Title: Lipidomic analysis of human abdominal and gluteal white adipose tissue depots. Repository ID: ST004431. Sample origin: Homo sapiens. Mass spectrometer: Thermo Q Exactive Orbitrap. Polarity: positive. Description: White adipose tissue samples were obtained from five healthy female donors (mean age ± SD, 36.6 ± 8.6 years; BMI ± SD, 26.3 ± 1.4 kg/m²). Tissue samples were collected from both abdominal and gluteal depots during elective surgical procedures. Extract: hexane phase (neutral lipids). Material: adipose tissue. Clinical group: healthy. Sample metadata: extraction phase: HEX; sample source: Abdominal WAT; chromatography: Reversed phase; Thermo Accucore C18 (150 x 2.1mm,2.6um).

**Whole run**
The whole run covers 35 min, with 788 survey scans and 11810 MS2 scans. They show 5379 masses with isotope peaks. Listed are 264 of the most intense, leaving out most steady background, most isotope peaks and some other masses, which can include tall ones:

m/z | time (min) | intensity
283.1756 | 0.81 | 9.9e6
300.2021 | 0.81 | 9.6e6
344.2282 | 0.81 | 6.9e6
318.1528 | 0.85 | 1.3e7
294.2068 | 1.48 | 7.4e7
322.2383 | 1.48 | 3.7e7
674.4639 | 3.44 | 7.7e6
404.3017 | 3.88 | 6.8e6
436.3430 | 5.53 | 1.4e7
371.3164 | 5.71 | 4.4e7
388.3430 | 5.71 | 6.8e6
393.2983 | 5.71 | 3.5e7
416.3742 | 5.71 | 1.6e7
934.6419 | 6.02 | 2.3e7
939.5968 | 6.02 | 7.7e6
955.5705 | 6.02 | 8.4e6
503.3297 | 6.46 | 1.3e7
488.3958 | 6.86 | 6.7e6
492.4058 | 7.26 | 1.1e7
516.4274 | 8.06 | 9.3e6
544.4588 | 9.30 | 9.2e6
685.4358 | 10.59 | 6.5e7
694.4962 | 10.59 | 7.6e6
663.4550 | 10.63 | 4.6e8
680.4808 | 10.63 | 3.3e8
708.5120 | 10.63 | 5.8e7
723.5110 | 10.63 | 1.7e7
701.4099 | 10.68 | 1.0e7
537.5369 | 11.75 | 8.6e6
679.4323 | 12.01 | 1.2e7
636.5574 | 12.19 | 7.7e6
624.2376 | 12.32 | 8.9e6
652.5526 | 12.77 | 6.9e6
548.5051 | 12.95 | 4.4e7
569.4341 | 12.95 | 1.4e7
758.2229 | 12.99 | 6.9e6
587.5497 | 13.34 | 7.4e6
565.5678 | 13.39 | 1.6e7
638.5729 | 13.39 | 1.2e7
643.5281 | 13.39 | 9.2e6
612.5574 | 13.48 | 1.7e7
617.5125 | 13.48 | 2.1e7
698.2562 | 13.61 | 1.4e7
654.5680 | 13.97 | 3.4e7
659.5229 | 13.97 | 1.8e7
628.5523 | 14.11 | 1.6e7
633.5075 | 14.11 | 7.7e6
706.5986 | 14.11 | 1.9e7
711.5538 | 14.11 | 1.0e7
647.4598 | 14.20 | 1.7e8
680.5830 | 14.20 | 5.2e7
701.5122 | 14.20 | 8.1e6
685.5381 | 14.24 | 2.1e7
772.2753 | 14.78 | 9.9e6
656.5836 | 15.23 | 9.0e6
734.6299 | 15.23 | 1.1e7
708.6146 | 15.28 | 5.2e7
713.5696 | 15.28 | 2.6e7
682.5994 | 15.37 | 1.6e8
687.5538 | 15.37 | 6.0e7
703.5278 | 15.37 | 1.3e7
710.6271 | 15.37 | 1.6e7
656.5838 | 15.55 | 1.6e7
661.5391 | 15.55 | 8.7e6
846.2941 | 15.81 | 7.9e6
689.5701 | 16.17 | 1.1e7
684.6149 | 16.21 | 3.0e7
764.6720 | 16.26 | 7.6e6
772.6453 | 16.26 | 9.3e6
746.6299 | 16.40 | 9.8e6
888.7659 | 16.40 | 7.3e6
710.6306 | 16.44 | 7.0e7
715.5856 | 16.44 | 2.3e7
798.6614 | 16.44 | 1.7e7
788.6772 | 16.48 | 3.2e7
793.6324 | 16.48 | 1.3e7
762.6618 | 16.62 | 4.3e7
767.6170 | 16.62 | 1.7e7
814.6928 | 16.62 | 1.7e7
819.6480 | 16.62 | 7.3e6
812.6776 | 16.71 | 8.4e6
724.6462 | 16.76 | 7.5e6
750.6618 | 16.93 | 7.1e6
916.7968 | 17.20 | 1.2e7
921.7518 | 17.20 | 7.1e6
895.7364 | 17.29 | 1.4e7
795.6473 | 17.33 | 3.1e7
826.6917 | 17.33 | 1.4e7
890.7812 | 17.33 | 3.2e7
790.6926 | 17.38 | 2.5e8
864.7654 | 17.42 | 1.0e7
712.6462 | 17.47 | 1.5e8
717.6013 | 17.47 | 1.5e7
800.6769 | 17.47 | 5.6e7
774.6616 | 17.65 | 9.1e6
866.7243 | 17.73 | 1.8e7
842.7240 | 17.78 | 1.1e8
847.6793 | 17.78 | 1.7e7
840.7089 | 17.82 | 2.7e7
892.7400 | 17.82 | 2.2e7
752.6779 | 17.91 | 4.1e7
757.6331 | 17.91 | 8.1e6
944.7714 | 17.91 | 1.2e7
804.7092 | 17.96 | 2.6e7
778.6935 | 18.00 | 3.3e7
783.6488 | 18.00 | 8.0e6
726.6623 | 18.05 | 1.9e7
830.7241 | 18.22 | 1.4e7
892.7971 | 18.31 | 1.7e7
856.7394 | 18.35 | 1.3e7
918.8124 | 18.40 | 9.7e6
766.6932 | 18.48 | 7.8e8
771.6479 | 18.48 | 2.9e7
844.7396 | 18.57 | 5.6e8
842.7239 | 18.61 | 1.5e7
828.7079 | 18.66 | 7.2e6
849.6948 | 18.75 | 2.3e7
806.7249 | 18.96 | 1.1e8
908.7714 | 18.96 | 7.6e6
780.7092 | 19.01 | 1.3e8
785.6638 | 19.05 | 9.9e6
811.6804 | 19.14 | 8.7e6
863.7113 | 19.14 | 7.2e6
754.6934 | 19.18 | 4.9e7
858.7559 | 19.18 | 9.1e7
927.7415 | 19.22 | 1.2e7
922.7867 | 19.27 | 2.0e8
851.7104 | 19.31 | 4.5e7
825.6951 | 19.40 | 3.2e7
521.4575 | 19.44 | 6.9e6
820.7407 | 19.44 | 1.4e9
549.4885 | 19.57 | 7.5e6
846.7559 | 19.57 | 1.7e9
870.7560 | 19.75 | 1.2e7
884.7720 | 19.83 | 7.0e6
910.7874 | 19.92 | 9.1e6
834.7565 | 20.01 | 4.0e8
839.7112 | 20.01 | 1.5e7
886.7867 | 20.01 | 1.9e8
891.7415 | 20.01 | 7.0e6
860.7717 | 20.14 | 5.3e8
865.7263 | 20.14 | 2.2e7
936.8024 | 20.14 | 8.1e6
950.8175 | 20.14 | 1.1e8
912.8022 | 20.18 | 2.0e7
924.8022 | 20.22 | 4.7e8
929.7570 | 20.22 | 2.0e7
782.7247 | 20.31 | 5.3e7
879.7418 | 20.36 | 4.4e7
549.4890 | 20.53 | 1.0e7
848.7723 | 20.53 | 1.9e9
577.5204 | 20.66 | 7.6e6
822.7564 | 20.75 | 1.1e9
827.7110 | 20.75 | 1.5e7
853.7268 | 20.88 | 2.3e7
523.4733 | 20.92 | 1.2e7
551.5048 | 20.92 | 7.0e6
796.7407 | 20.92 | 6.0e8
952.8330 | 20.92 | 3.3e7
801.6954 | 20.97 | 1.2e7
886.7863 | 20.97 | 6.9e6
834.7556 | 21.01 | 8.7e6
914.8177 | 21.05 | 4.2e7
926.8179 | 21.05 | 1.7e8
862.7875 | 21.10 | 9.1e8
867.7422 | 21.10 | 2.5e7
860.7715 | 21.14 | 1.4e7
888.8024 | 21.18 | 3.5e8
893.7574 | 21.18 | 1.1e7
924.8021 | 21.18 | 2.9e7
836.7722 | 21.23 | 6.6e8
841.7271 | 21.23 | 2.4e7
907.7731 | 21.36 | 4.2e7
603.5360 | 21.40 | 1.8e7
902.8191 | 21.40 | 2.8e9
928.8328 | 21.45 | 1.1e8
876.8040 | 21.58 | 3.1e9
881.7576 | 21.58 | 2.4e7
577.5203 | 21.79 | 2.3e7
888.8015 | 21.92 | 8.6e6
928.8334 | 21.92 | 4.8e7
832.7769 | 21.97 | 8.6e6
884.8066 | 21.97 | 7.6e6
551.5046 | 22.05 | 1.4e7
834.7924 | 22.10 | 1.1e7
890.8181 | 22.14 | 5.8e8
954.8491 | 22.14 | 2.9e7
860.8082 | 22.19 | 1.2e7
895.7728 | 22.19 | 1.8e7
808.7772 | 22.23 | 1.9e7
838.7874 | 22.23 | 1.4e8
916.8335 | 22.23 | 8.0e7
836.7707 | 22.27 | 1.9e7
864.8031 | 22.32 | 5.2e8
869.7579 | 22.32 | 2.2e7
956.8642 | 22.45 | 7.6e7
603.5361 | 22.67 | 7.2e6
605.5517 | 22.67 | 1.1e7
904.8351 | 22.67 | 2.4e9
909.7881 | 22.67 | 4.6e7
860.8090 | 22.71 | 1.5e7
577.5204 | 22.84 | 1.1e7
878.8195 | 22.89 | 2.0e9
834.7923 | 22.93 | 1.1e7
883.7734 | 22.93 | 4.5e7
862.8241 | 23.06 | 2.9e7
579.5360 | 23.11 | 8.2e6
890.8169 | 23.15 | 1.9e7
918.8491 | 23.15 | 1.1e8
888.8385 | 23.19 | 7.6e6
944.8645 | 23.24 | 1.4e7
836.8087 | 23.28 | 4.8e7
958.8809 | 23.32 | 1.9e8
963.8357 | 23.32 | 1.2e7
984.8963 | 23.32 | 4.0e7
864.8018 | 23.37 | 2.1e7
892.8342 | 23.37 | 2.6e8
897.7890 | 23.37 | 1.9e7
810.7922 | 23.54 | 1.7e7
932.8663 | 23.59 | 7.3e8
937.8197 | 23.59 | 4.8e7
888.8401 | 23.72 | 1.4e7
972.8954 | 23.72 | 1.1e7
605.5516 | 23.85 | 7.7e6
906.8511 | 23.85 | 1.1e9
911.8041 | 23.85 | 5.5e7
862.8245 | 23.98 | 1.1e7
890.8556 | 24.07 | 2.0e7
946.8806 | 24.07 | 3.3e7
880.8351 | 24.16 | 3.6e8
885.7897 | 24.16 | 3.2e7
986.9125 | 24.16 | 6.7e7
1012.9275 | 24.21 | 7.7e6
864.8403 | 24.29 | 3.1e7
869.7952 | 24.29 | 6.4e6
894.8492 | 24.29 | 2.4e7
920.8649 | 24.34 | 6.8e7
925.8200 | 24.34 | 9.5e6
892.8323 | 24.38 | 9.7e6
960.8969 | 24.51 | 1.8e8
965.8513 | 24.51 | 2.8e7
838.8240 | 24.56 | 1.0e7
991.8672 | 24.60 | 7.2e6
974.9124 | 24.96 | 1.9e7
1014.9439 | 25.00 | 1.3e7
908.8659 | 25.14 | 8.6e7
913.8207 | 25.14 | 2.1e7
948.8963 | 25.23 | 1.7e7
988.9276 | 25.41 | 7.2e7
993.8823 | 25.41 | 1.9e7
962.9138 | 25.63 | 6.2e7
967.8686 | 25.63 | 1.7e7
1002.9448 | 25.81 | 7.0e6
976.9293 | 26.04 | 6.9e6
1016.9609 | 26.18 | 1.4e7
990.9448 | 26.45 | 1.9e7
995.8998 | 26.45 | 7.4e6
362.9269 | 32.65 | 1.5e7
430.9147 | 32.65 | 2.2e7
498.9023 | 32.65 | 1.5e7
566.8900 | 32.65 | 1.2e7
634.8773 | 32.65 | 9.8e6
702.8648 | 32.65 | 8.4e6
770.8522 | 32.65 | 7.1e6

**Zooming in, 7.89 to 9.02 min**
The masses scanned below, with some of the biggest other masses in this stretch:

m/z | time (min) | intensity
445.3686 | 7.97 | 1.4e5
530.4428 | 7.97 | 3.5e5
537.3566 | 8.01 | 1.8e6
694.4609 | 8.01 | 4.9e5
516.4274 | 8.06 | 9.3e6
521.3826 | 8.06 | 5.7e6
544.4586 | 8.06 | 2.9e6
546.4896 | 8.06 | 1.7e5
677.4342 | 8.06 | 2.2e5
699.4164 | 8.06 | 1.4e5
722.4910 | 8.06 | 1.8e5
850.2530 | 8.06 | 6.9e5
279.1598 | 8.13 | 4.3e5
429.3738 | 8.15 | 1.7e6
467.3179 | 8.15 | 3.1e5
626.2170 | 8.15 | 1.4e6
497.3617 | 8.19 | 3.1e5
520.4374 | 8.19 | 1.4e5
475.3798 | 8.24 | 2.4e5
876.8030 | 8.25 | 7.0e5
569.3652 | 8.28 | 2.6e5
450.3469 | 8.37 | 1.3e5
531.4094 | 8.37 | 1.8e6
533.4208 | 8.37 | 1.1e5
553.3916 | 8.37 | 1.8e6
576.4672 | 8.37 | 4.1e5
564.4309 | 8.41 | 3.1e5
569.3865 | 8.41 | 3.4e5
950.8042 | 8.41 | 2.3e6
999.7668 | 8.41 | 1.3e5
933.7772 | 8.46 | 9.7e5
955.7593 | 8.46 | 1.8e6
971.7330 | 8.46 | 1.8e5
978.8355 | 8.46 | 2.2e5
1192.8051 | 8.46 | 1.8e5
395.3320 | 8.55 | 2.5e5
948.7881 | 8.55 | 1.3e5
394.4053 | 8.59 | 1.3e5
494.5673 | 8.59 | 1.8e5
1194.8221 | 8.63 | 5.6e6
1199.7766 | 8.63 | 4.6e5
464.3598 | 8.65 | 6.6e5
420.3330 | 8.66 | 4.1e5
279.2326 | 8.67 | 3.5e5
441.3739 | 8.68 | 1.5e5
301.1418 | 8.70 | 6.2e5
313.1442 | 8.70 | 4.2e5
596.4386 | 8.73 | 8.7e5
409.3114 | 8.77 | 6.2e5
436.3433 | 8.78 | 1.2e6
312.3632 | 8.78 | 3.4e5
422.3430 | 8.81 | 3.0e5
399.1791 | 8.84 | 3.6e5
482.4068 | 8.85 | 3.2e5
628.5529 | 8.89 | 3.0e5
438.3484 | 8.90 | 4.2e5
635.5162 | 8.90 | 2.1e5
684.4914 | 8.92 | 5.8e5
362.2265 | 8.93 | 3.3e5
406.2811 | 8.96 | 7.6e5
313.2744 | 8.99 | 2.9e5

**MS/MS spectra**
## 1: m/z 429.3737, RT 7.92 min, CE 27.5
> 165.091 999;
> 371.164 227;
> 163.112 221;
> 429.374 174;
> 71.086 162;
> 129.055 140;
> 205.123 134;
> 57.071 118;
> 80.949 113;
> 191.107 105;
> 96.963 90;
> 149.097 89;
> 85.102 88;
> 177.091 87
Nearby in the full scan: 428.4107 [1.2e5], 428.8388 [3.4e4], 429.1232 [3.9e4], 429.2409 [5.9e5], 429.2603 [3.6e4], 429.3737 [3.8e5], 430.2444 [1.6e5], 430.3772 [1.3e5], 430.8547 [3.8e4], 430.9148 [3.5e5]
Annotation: The ion is C29H49O2+.
Annotated peaks: m/z 57.071 C4H9+; m/z 71.086 C5H11+; m/z 85.102 C6H13+; m/z 149.097 C10H13O+; m/z 163.112 C11H15O+; m/z 165.091 C10H13O2+; m/z 177.091 C11H13O2+; m/z 191.107 C12H15O2+; m/z 205.123 C13H17O2+; m/z 429.374 C29H49O2+ (precursor)
Chance of each structure: Cc1c(C)c2c(c(C)c1O)C=CC(C)(CCCC(C)CCCC(C)CCCC(C)C)O2 as [M+H]+: 0.12; Tocopherylquinone, CC1=C(C)C(=O)C(CCC(C)(O)CCCC(C)CCCC(C)CCCC(C)C)=C(C)C1=O as [M+H-H2O]+: 0.09; Cc1c(C)c2c(c(C)c1O)CCC(C)(CCCC(C)CCCC(C)CCCC(C)(C)O)O2 as [M+H-H2O]+: 0.04; 13-hydroxy-alpha-tocopherol, Cc1c(C)c2c(c(C)c1O)CCC(C)(CCCC(C)CCCC(C)CCCC(C)CO)O2 as [M+H-H2O]+: 0.03; none of these: 0.72

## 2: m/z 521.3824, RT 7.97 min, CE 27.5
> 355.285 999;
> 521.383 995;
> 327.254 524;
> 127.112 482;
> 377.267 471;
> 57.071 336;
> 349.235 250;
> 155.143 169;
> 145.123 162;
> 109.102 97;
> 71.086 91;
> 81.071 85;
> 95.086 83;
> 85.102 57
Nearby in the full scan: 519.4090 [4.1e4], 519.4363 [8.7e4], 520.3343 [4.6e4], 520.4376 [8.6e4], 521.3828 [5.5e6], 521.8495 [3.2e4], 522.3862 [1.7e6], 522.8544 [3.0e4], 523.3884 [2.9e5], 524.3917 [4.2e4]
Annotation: Likely formula C29H54O6 ([M+Na]+, ion C29H54NaO6+).
Annotated peaks: m/z 57.071 C4H9+; m/z 71.086 C5H11+; m/z 81.071 C6H9+; m/z 85.102 C6H13+; m/z 95.086 C7H11+; m/z 109.102 C8H13+; m/z 127.112 C8H15O+; m/z 145.123 C8H17O2+; m/z 155.143 C10H19O+; m/z 327.254 C19H35O4+ (loss of C10H19NaO2); m/z 349.235 C19H34NaO4+ (loss of C10H20O2); m/z 377.267 C21H38NaO4+ (loss of C8H16O2); m/z 521.383 C29H54NaO6+ (precursor)

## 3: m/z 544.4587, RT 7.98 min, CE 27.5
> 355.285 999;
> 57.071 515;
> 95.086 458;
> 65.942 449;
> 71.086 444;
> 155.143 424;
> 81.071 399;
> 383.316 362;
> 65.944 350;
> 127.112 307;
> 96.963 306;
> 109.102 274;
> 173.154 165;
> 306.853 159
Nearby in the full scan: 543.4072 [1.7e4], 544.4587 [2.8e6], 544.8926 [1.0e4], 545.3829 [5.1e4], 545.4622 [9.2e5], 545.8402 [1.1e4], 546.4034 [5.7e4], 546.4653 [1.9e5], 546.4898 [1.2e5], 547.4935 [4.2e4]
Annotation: Likely formula C31H58O6 ([M+NH4]+, ion C31H62NO6+).
Annotated peaks: m/z 57.071 C4H9+; m/z 71.086 C5H11+; m/z 81.071 C6H9+; m/z 95.086 C7H11+; m/z 109.102 C8H13+; m/z 127.112 C8H15O+; m/z 155.143 C10H19O+; m/z 173.154 C10H21O2+; m/z 355.285 C21H39O4+ (loss of C10H23NO2); m/z 383.316 C23H43O4+ (loss of C8H19NO2)

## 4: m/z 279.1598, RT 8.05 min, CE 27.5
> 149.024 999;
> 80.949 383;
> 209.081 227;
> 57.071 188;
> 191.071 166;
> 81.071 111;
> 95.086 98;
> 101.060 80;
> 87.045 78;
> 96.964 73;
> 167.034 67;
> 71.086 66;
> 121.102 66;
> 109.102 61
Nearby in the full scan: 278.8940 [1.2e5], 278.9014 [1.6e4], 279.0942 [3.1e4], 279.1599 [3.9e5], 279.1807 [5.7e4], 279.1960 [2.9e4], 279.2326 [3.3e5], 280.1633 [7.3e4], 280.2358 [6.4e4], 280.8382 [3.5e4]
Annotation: Likely formula C16H22O4 ([M+H]+, ion C16H23O4+).
Annotated peaks: m/z 57.071 C4H9+; m/z 71.086 C5H11+; m/z 81.071 C6H9+ (loss of C10H14O4); m/z 87.045 C4H7O2+ (loss of C12H16O2); m/z 95.086 C7H11+ (loss of C9H12O4); m/z 101.060 C5H9O2+ (loss of C11H14O2); m/z 109.102 C8H13+ (loss of C8H10O4); m/z 149.024 C8H5O3+ (loss of C8H18O); m/z 167.034 C8H7O4+ (loss of C8H16); m/z 191.071 C11H11O3+ (loss of C5H12O); m/z 209.081 C11H13O4+ (loss of C5H10)
Chance of each structure for C16H22O4 [M+H]+: 2-O-pentan-2-yl 1-O-propyl benzene-1,2-dicarboxylate, CCCOC(=O)c1ccccc1C(=O)OC(C)CCC: 0.06; Dibutyl phthalate, CCCCOC(=O)c1ccccc1C(=O)OCCCC: 0.04; Diisobutyl phthalate, CC(C)COC(=O)c1ccccc1C(=O)OCC(C)C: 0.03; none of these: 0.87

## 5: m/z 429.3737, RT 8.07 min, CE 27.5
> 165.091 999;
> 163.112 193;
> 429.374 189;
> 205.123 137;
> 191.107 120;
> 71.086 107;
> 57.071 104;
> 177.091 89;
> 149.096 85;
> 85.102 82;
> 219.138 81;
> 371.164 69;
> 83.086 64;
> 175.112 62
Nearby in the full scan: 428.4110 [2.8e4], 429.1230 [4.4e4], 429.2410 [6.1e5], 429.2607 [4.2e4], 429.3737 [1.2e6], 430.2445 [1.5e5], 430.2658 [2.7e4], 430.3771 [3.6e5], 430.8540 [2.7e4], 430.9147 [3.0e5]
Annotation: The ion is C29H49O2+.
Annotated peaks: m/z 57.071 C4H9+; m/z 71.086 C5H11+; m/z 83.086 C6H11+; m/z 85.102 C6H13+; m/z 149.096 C10H13O+; m/z 163.112 C11H15O+; m/z 165.091 C10H13O2+; m/z 175.112 C12H15O+; m/z 177.091 C11H13O2+; m/z 191.107 C12H15O2+; m/z 205.123 C13H17O2+; m/z 219.138 C14H19O2+; m/z 429.374 C29H49O2+ (precursor)

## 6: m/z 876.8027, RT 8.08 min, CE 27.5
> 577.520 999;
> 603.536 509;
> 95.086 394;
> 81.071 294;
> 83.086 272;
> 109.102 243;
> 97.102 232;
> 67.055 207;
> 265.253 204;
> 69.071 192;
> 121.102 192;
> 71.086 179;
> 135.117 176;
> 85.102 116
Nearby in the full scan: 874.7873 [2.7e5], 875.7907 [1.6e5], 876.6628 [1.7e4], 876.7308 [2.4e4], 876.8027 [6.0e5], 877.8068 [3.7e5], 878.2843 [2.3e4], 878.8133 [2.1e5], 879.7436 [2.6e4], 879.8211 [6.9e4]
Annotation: Level 3: TG 52:2 | C55H102O6 | [M+NH4]+.
Annotated peaks: m/z 67.055 C5H7+; m/z 69.071 C5H9+; m/z 71.086 C5H11+; m/z 81.071 C6H9+; m/z 83.086 C6H11+; m/z 85.102 C6H13+; m/z 95.086 C7H11+; m/z 97.102 C7H13+; m/z 109.102 C8H13+; m/z 265.253 C18H33O+; m/z 577.520 C37H69O4+; m/z 603.536 C39H71O4+

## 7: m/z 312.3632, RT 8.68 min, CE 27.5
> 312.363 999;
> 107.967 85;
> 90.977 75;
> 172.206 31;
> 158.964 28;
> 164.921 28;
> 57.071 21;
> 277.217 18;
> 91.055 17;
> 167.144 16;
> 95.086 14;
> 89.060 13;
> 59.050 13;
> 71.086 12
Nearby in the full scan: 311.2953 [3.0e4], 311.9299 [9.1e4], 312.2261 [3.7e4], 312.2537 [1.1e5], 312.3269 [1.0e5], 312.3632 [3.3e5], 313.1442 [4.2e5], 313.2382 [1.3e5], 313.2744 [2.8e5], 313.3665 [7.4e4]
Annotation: Ion formula probably C21H46N+. This spectrum alone may not be enough to confirm it. The spectrum may be mixed.

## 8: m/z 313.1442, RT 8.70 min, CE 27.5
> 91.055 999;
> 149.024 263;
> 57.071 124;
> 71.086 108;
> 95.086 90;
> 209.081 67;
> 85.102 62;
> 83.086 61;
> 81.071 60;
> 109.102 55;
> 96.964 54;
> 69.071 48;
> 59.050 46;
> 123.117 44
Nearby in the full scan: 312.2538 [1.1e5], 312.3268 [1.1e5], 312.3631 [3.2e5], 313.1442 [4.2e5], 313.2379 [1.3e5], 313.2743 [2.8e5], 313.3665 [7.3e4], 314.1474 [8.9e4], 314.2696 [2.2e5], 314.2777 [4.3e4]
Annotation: [M+H]+ of C19H20O4; probably Benzyl butyl phthalate, CCCCOC(=O)c1ccccc1C(=O)OCc1ccccc1 or a near isomer. The spectrum may be mixed.
Annotated peaks: m/z 57.071 C4H9+; m/z 59.050 C3H7O+; m/z 69.071 C5H9+; m/z 71.086 C5H11+; m/z 81.071 C6H9+; m/z 83.086 C6H11+; m/z 85.102 C6H13+; m/z 91.055 C7H7+; m/z 95.086 C7H11+; m/z 109.102 C8H13+; m/z 149.024 C8H5O3+ (loss of C11H16O); m/z 209.081 C11H13O4+ (loss of C8H8)

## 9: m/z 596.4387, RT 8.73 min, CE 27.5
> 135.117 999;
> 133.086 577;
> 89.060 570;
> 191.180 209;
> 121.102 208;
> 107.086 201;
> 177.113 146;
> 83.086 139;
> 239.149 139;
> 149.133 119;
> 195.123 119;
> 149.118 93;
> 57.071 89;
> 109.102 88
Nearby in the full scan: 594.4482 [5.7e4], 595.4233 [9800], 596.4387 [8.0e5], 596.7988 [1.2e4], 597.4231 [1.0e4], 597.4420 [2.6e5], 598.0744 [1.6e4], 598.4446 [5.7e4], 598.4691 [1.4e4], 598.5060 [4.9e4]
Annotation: Ion formula probably C30H62NO10+.
Annotated peaks: m/z 57.071 C4H9+; m/z 83.086 C6H11+; m/z 89.060 C4H9O2+; m/z 107.086 C8H11+; m/z 109.102 C8H13+; m/z 133.086 C6H13O3+; m/z 149.118 C7H17O3+; m/z 149.133 C11H17+; m/z 177.113 C8H17O4+; m/z 191.180 C14H23+; m/z 195.123 C8H19O5+; m/z 239.149 C10H23O6+

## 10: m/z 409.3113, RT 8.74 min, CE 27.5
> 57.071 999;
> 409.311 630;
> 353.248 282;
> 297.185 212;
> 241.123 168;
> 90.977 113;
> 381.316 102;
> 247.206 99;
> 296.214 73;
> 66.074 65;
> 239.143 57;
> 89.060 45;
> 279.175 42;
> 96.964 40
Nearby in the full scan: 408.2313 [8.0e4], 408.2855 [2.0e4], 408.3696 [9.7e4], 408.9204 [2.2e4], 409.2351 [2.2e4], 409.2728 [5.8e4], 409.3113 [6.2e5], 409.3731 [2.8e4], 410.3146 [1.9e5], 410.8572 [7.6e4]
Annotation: Tentatively CC(C)(C)C1=CC(=C2C=C(C(C)(C)C)C(=O)C(C(C)(C)C)=C2)C=C(C(C)(C)C)C1=O or a related isomer (C28H40O2, [M+H]+).
Annotated peaks: m/z 57.071 C4H9+; m/z 239.143 C17H19O+ (loss of C11H22O); m/z 241.123 C16H17O2+ (loss of C12H24); m/z 247.206 C17H27O+ (loss of C11H14O); m/z 279.175 C20H23O+ (loss of C8H18O); m/z 297.185 C20H25O2+ (loss of C8H16); m/z 353.248 C24H33O2+ (loss of C4H8); m/z 409.311 C28H41O2+ (precursor)
Chance of each structure for C28H40O2 [M+H]+: CC(C)(C)C1=CC(=C2C=C(C(C)(C)C)C(=O)C(C(C)(C)C)=C2)C=C(C(C)(C)C)C1=O: 0.39; CC(C)(C)C1=CC(=C2C=C(C(C)(C)C)C=C(C(C)(C)C)C2=O)C(=O)C(C(C)(C)C)=C1: 0.07; CC(C)(C)C1=CC(=C2C=C(C(C)(C)C)C(=O)C(C(C)(C)C)=C2)C(=O)C(C(C)(C)C)=C1: 0.04; none of these: 0.50

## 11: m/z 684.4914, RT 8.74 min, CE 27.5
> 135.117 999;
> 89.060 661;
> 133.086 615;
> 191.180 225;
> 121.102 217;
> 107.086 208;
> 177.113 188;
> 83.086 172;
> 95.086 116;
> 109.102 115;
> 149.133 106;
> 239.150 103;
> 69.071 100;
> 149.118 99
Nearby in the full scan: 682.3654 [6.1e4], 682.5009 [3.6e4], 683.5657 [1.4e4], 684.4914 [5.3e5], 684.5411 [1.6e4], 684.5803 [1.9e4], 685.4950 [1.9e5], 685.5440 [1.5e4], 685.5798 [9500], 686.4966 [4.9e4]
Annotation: Likely formula C34H66O12 ([M+NH4]+, ion C34H70NO12+).
Annotated peaks: m/z 69.071 C5H9+; m/z 83.086 C6H11+; m/z 89.060 C4H9O2+; m/z 95.086 C7H11+; m/z 107.086 C8H11+; m/z 109.102 C8H13+; m/z 133.086 C6H13O3+; m/z 149.118 C7H17O3+; m/z 149.133 C11H17+; m/z 177.113 C8H17O4+; m/z 191.180 C14H23+; m/z 239.150 C10H23O6+
Chance of each structure for C34H66O12 [M+NH4]+: CC(C)CC(C)(C#CC(C)(CC(C)C)OCCOCCOCCOCCOCCO)OCCOCCOCCOCCOCCO: 0.35; none of these: 0.65

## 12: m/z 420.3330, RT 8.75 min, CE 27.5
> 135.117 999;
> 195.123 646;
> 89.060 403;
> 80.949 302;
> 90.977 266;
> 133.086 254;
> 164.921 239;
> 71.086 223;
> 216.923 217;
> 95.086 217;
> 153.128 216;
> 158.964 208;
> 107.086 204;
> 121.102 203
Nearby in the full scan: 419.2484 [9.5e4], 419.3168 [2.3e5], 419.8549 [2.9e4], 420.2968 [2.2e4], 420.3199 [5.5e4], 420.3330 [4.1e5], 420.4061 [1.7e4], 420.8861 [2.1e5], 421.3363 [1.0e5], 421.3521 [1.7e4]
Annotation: Ion formula probably C22H46NO6+.
Annotated peaks: m/z 71.086 C5H11+; m/z 95.086 C7H11+; m/z 107.086 C8H11+; m/z 153.128 C10H17O+; m/z 195.123 C8H19O5+

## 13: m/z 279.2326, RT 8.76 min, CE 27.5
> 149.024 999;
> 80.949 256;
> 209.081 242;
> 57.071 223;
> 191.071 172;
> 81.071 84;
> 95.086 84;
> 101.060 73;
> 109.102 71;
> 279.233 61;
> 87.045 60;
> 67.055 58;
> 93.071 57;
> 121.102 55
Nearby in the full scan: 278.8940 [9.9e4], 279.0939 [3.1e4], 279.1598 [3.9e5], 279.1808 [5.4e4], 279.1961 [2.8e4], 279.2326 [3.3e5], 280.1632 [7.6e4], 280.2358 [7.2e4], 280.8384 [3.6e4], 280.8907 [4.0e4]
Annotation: The ion is C18H31O2+. Possibly formed in the source. Much of the strong signal is not assigned to this ion. The spectrum may be mixed.

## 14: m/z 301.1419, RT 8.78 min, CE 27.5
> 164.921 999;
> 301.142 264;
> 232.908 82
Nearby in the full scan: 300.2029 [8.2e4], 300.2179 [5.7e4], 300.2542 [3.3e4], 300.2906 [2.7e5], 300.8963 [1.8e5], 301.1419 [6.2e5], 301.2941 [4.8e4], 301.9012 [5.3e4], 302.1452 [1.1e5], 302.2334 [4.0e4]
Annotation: The ion is C16H22NaO4+. Another ion of the same compound would help confirm this. Much of the strong signal is not assigned to this ion.

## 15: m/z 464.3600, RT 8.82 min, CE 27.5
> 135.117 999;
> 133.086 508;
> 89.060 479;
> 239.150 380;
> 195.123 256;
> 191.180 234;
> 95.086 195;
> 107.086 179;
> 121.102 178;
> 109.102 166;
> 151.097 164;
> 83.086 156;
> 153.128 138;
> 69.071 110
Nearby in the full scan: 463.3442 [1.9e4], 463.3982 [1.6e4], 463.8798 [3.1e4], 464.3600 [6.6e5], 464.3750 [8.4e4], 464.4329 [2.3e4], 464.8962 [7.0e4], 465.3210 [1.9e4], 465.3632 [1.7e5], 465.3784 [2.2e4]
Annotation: Ion formula probably C24H50NO7+. This spectrum alone may not be enough to confirm it.
Annotated peaks: m/z 69.071 C5H9+; m/z 83.086 C6H11+; m/z 95.086 C7H11+; m/z 107.086 C8H11+; m/z 109.102 C8H13+; m/z 151.097 C6H15O4+; m/z 153.128 C10H17O+; m/z 191.180 C14H23+; m/z 195.123 C8H19O5+; m/z 239.150 C10H23O6+
Chance of each structure for C24H46O7 [M+NH4]+: Tetraethylene glycol di(2-ethylhexanoate), CCCCC(CC)C(=O)OCCOCCOCCOCCOC(=O)C(CC)CCCC: 0.48; 2-[2-[2-(2-octanoyloxyethoxy)ethoxy]ethoxy]ethyl octanoate, CCCCCCCC(=O)OCCOCCOCCOCCOC(=O)CCCCCCC: 0.03; none of these: 0.49

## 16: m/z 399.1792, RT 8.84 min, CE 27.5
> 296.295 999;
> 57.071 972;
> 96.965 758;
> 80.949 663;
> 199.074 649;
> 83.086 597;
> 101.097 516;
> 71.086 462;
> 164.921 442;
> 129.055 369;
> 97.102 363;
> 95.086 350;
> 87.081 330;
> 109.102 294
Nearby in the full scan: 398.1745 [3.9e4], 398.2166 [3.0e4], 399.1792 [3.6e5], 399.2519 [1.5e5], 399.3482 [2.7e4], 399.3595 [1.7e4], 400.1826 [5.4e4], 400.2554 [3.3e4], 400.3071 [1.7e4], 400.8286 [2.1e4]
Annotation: The ion is C18H32KO7+. Class: Carboxylic acids and derivatives. Another ion of the same compound would help confirm this.
Annotated peaks: m/z 57.071 C4H9+; m/z 71.086 C5H11+; m/z 83.086 C6H11+; m/z 87.081 C5H11O+; m/z 95.086 C7H11+; m/z 97.102 C7H13+; m/z 101.097 C6H13O+; m/z 109.102 C8H13+; m/z 129.055 C6H9O3+; m/z 199.074 C8H16KO3+

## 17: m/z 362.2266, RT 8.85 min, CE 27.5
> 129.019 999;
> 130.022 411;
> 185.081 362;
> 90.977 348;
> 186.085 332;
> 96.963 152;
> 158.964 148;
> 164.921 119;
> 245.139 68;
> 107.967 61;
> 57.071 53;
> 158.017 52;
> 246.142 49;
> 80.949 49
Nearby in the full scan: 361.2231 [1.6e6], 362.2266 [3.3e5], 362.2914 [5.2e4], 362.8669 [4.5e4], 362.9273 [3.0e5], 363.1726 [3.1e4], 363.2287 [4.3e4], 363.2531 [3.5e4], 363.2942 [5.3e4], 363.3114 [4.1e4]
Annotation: The ion is C18H33O7+. The selected precursor is its M+1 isotope peak.

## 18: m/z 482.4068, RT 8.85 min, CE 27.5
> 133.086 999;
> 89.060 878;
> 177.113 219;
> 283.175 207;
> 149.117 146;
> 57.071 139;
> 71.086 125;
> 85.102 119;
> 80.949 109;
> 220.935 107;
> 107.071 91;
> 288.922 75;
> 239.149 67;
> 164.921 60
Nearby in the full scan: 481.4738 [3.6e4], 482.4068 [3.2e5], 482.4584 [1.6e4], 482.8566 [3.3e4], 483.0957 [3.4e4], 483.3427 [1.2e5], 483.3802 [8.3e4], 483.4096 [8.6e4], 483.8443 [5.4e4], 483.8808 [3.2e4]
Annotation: Likely formula C25H52O7 ([M+NH4]+, ion C25H56NO7+). Class: Organooxygen compounds.
Annotated peaks: m/z 57.071 C4H9+; m/z 71.086 C5H11+; m/z 85.102 C6H13+; m/z 107.071 C4H11O3+; m/z 149.117 C7H17O3+; m/z 239.149 C10H23O6+
Chance of each structure for C25H52O7 [M+NH4]+: CCCCCCCCCCCCCOCCOCCOCCOCCOCCOCCO: 0.14; CCCCCCCCCCCC(C)OCCOCCOCCOCCOCCOCCO (in silico): 0.08; none of these: 0.78

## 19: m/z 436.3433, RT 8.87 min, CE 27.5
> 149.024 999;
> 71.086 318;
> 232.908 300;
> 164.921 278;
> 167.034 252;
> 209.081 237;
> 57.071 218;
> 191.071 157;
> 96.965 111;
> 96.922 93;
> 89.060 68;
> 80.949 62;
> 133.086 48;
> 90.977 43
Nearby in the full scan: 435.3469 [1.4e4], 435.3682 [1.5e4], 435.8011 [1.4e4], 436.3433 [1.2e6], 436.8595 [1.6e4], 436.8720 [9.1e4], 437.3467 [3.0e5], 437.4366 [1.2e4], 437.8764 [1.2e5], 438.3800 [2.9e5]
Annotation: Tentatively Diisononyl phthalate, CC(C)CCCCCCOC(=O)c1ccccc1C(=O)OCCCCCCC(C)C or a related isomer (C26H42O4, [M+NH4]+).
Annotated peaks: m/z 57.071 C4H9+; m/z 71.086 C5H11+; m/z 149.024 C8H5O3+; m/z 167.034 C8H7O4+; m/z 191.071 C11H11O3+; m/z 209.081 C11H13O4+
Chance of each structure for C26H42O4 [M+NH4]+: Diisononyl phthalate, CC(C)CCCCCCOC(=O)c1ccccc1C(=O)OCCCCCCC(C)C: 0.27; 3-O-pentadecyl 1-O-propyl benzene-1,3-dicarboxylate, CCCCCCCCCCCCCCCOC(=O)c1cccc(C(=O)OCCC)c1: 0.03; Dinonyl phthalate, CCCCCCCCCOC(=O)c1ccccc1C(=O)OCCCCCCCCC: 0.03; Octyl decyl phthalate, CCCCCCCCCCOC(=O)c1ccccc1C(=O)OCCCCCCCC: 0.03; none of these: 0.64

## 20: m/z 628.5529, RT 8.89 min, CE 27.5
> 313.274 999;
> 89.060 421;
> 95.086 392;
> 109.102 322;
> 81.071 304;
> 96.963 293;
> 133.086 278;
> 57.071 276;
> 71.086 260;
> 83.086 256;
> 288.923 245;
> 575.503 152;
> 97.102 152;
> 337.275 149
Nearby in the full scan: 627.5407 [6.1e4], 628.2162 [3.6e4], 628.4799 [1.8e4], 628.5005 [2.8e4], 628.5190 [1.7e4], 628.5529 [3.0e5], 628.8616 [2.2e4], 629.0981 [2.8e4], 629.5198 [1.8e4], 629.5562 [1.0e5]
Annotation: Ion formula probably C37H74NO6+.
Annotated peaks: m/z 57.071 C4H9+; m/z 71.086 C5H11+; m/z 81.071 C6H9+; m/z 83.086 C6H11+; m/z 95.086 C7H11+; m/z 97.102 C7H13+; m/z 109.102 C8H13+; m/z 313.274 C19H37O3+; m/z 337.275 C21H37O3+

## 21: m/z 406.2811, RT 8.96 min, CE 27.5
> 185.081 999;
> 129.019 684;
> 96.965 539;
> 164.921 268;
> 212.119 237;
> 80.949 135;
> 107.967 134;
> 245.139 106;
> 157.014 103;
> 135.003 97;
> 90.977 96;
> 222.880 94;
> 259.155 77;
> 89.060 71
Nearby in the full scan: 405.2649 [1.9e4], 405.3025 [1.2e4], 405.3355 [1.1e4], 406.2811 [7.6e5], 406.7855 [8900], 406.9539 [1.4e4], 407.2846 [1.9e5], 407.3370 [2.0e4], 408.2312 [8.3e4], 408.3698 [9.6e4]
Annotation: Likely formula C20H36O7 ([M+NH4]+, ion C20H40NO7+). Class: Carboxylic acids and derivatives.
Annotated peaks: m/z 89.060 C4H9O2+; m/z 129.019 C5H5O4+; m/z 157.014 C6H5O5+; m/z 185.081 C9H13O4+; m/z 245.139 C12H21O5+ (loss of C8H19NO2); m/z 259.155 C13H23O5+ (loss of C7H17NO2)
Chance of each structure for C20H36O7 [M+NH4]+: CCCCCCOC(=O)C(O)(CC(=O)OCCCC)CC(=O)OCCCC: 0.20; CCCCCCOC(=O)CC(O)(CC(=O)OCCCC)C(=O)OCCCC (in silico): 0.12; none of these: 0.68

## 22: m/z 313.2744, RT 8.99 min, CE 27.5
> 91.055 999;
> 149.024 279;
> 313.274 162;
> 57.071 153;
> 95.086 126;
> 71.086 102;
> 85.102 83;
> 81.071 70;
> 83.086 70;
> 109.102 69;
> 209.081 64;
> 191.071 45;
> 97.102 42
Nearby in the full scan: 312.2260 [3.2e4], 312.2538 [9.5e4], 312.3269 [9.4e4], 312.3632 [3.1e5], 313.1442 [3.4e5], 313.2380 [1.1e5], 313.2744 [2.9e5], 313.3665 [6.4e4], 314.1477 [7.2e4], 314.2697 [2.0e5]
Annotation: The ion is C19H37O3+. Possibly formed in the source.
Annotated peaks: m/z 57.071 C4H9+; m/z 71.086 C5H11+; m/z 81.071 C6H9+; m/z 83.086 C6H11+; m/z 85.102 C6H13+; m/z 91.055 C7H7+; m/z 95.086 C7H11+; m/z 97.102 C7H13+; m/z 109.102 C8H13+; m/z 313.274 C19H37O3+ (precursor)

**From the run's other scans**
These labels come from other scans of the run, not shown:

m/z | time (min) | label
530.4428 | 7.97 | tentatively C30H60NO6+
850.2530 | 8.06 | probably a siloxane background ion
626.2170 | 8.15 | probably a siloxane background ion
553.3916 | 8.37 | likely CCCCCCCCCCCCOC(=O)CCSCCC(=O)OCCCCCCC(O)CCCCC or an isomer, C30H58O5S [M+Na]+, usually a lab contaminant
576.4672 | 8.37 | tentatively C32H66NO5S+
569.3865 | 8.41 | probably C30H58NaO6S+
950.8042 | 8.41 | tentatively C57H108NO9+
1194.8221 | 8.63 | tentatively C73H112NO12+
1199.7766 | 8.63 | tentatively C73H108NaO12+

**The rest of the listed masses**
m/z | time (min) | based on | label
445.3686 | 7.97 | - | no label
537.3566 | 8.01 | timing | probably [M+K]+ of the molecule that gives 521.3826 (C29H54O6)
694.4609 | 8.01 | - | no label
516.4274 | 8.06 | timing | probably [M+NH4]+ of the molecule that gives 521.3826 (C29H54O6)
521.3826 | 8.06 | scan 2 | probably C29H54O6 [M+Na]+
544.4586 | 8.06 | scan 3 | probably C31H58O6 [M+NH4]+
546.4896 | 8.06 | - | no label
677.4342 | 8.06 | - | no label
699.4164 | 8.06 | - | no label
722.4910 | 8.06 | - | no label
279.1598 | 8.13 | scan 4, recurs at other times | probably C16H22O4 [M+H]+ (perhaps background, or a peak's tail)
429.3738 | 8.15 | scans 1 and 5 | C29H49O2+
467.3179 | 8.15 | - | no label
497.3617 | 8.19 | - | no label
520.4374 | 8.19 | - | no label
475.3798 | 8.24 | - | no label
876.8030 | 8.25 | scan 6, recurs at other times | TG 52:2, C55H102O6 [M+NH4]+ (perhaps background, or a peak's tail)
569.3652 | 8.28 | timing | probably [M+K]+ of the molecule that gives 553.3916 (likely CCCCCCCCCCCCOC(=O)CCSCCC(=O)OCCCCCCC(O)CCCCC or an isomer), usually a lab contaminant
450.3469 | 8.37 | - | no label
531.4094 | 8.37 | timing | probably [M+H]+ of the molecule that gives 553.3916 (likely CCCCCCCCCCCCOC(=O)CCSCCC(=O)OCCCCCCC(O)CCCCC or an isomer), usually a lab contaminant
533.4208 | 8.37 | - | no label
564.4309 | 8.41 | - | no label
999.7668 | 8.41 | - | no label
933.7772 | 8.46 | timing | probably [M+H]+ of the molecule that gives 950.8042 (tentatively C57H104O9)
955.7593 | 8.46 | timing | probably [M+Na]+ of the molecule that gives 950.8042 (tentatively C57H104O9)
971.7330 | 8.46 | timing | probably [M+K]+ of the molecule that gives 950.8042 (tentatively C57H104O9)
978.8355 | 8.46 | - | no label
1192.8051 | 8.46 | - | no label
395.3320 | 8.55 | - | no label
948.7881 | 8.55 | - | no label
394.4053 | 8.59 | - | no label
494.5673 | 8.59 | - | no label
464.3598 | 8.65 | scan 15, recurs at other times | tentatively C24H50NO7+ (perhaps background, or a peak's tail)
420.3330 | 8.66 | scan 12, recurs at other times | tentatively C22H46NO6+ (perhaps background, or a peak's tail)
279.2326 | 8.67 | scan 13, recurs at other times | probably C18H31O2+ (the spectrum may be mixed) (perhaps background, or a peak's tail)
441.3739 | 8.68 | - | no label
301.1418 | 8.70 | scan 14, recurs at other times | probably C16H22NaO4+ (the spectrum may be mixed) (perhaps background, or a peak's tail)
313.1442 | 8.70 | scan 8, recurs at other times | likely Benzyl butyl phthalate or an isomer, C19H20O4 [M+H]+ (the spectrum may be mixed), usually a lab contaminant (perhaps background, or a peak's tail)
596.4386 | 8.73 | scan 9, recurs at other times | tentatively C30H62NO10+ (perhaps background, or a peak's tail)
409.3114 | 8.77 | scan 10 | tentatively CC(C)(C)C1=CC(=C2C=C(C(C)(C)C)C(=O)C(C(C)(C)C)=C2)C=C(C(C)(C)C)C1=O or an isomer, C28H40O2 [M+H]+, usually a lab contaminant
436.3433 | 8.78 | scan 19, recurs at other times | tentatively Diisononyl phthalate or an isomer, C26H42O4 [M+NH4]+, usually a lab contaminant (perhaps background, or a peak's tail)
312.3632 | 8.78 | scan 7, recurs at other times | tentatively C21H46N+ (the spectrum may be mixed) (perhaps background, or a peak's tail)
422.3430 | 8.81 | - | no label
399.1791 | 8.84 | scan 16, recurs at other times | probably C18H32KO7+ (perhaps background, or a peak's tail)
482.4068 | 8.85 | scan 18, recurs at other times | probably C25H52O7 [M+NH4]+ (perhaps background, or a peak's tail)
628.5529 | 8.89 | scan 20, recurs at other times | tentatively C37H74NO6+ (perhaps background, or a peak's tail)
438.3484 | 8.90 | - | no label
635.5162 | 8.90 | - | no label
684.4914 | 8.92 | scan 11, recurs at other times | probably C34H66O12 [M+NH4]+ (perhaps background, or a peak's tail)
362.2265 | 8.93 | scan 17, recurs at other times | perhaps an isotope peak of C18H33O7+ (perhaps background, or a peak's tail)
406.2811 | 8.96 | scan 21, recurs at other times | probably C20H36O7 [M+NH4]+ (perhaps background, or a peak's tail)
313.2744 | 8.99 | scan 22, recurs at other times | C19H37O3+ (perhaps background, or a peak's tail)

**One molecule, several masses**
- At 8.06 min, 3 masses probably come from one molecule, C29H54O6: 521.3826 [M+Na]+, 516.4274 [M+NH4]+ and 537.3566 [M+K]+.
- At 8.37 min, 3 masses probably come from one molecule, likely CCCCCCCCCCCCOC(=O)CCSCCC(=O)OCCCCCCC(O)CCCCC or an isomer (C30H58O5S), usually a lab contaminant: 553.3916 [M+Na]+, 531.4094 [M+H]+ and 569.3652 [M+K]+.
- At 8.41 min, 4 masses probably come from one molecule, C57H104O9: 950.8042 [M+NH4]+, 933.7772 [M+H]+, 955.7593 [M+Na]+ and 971.7330 [M+K]+.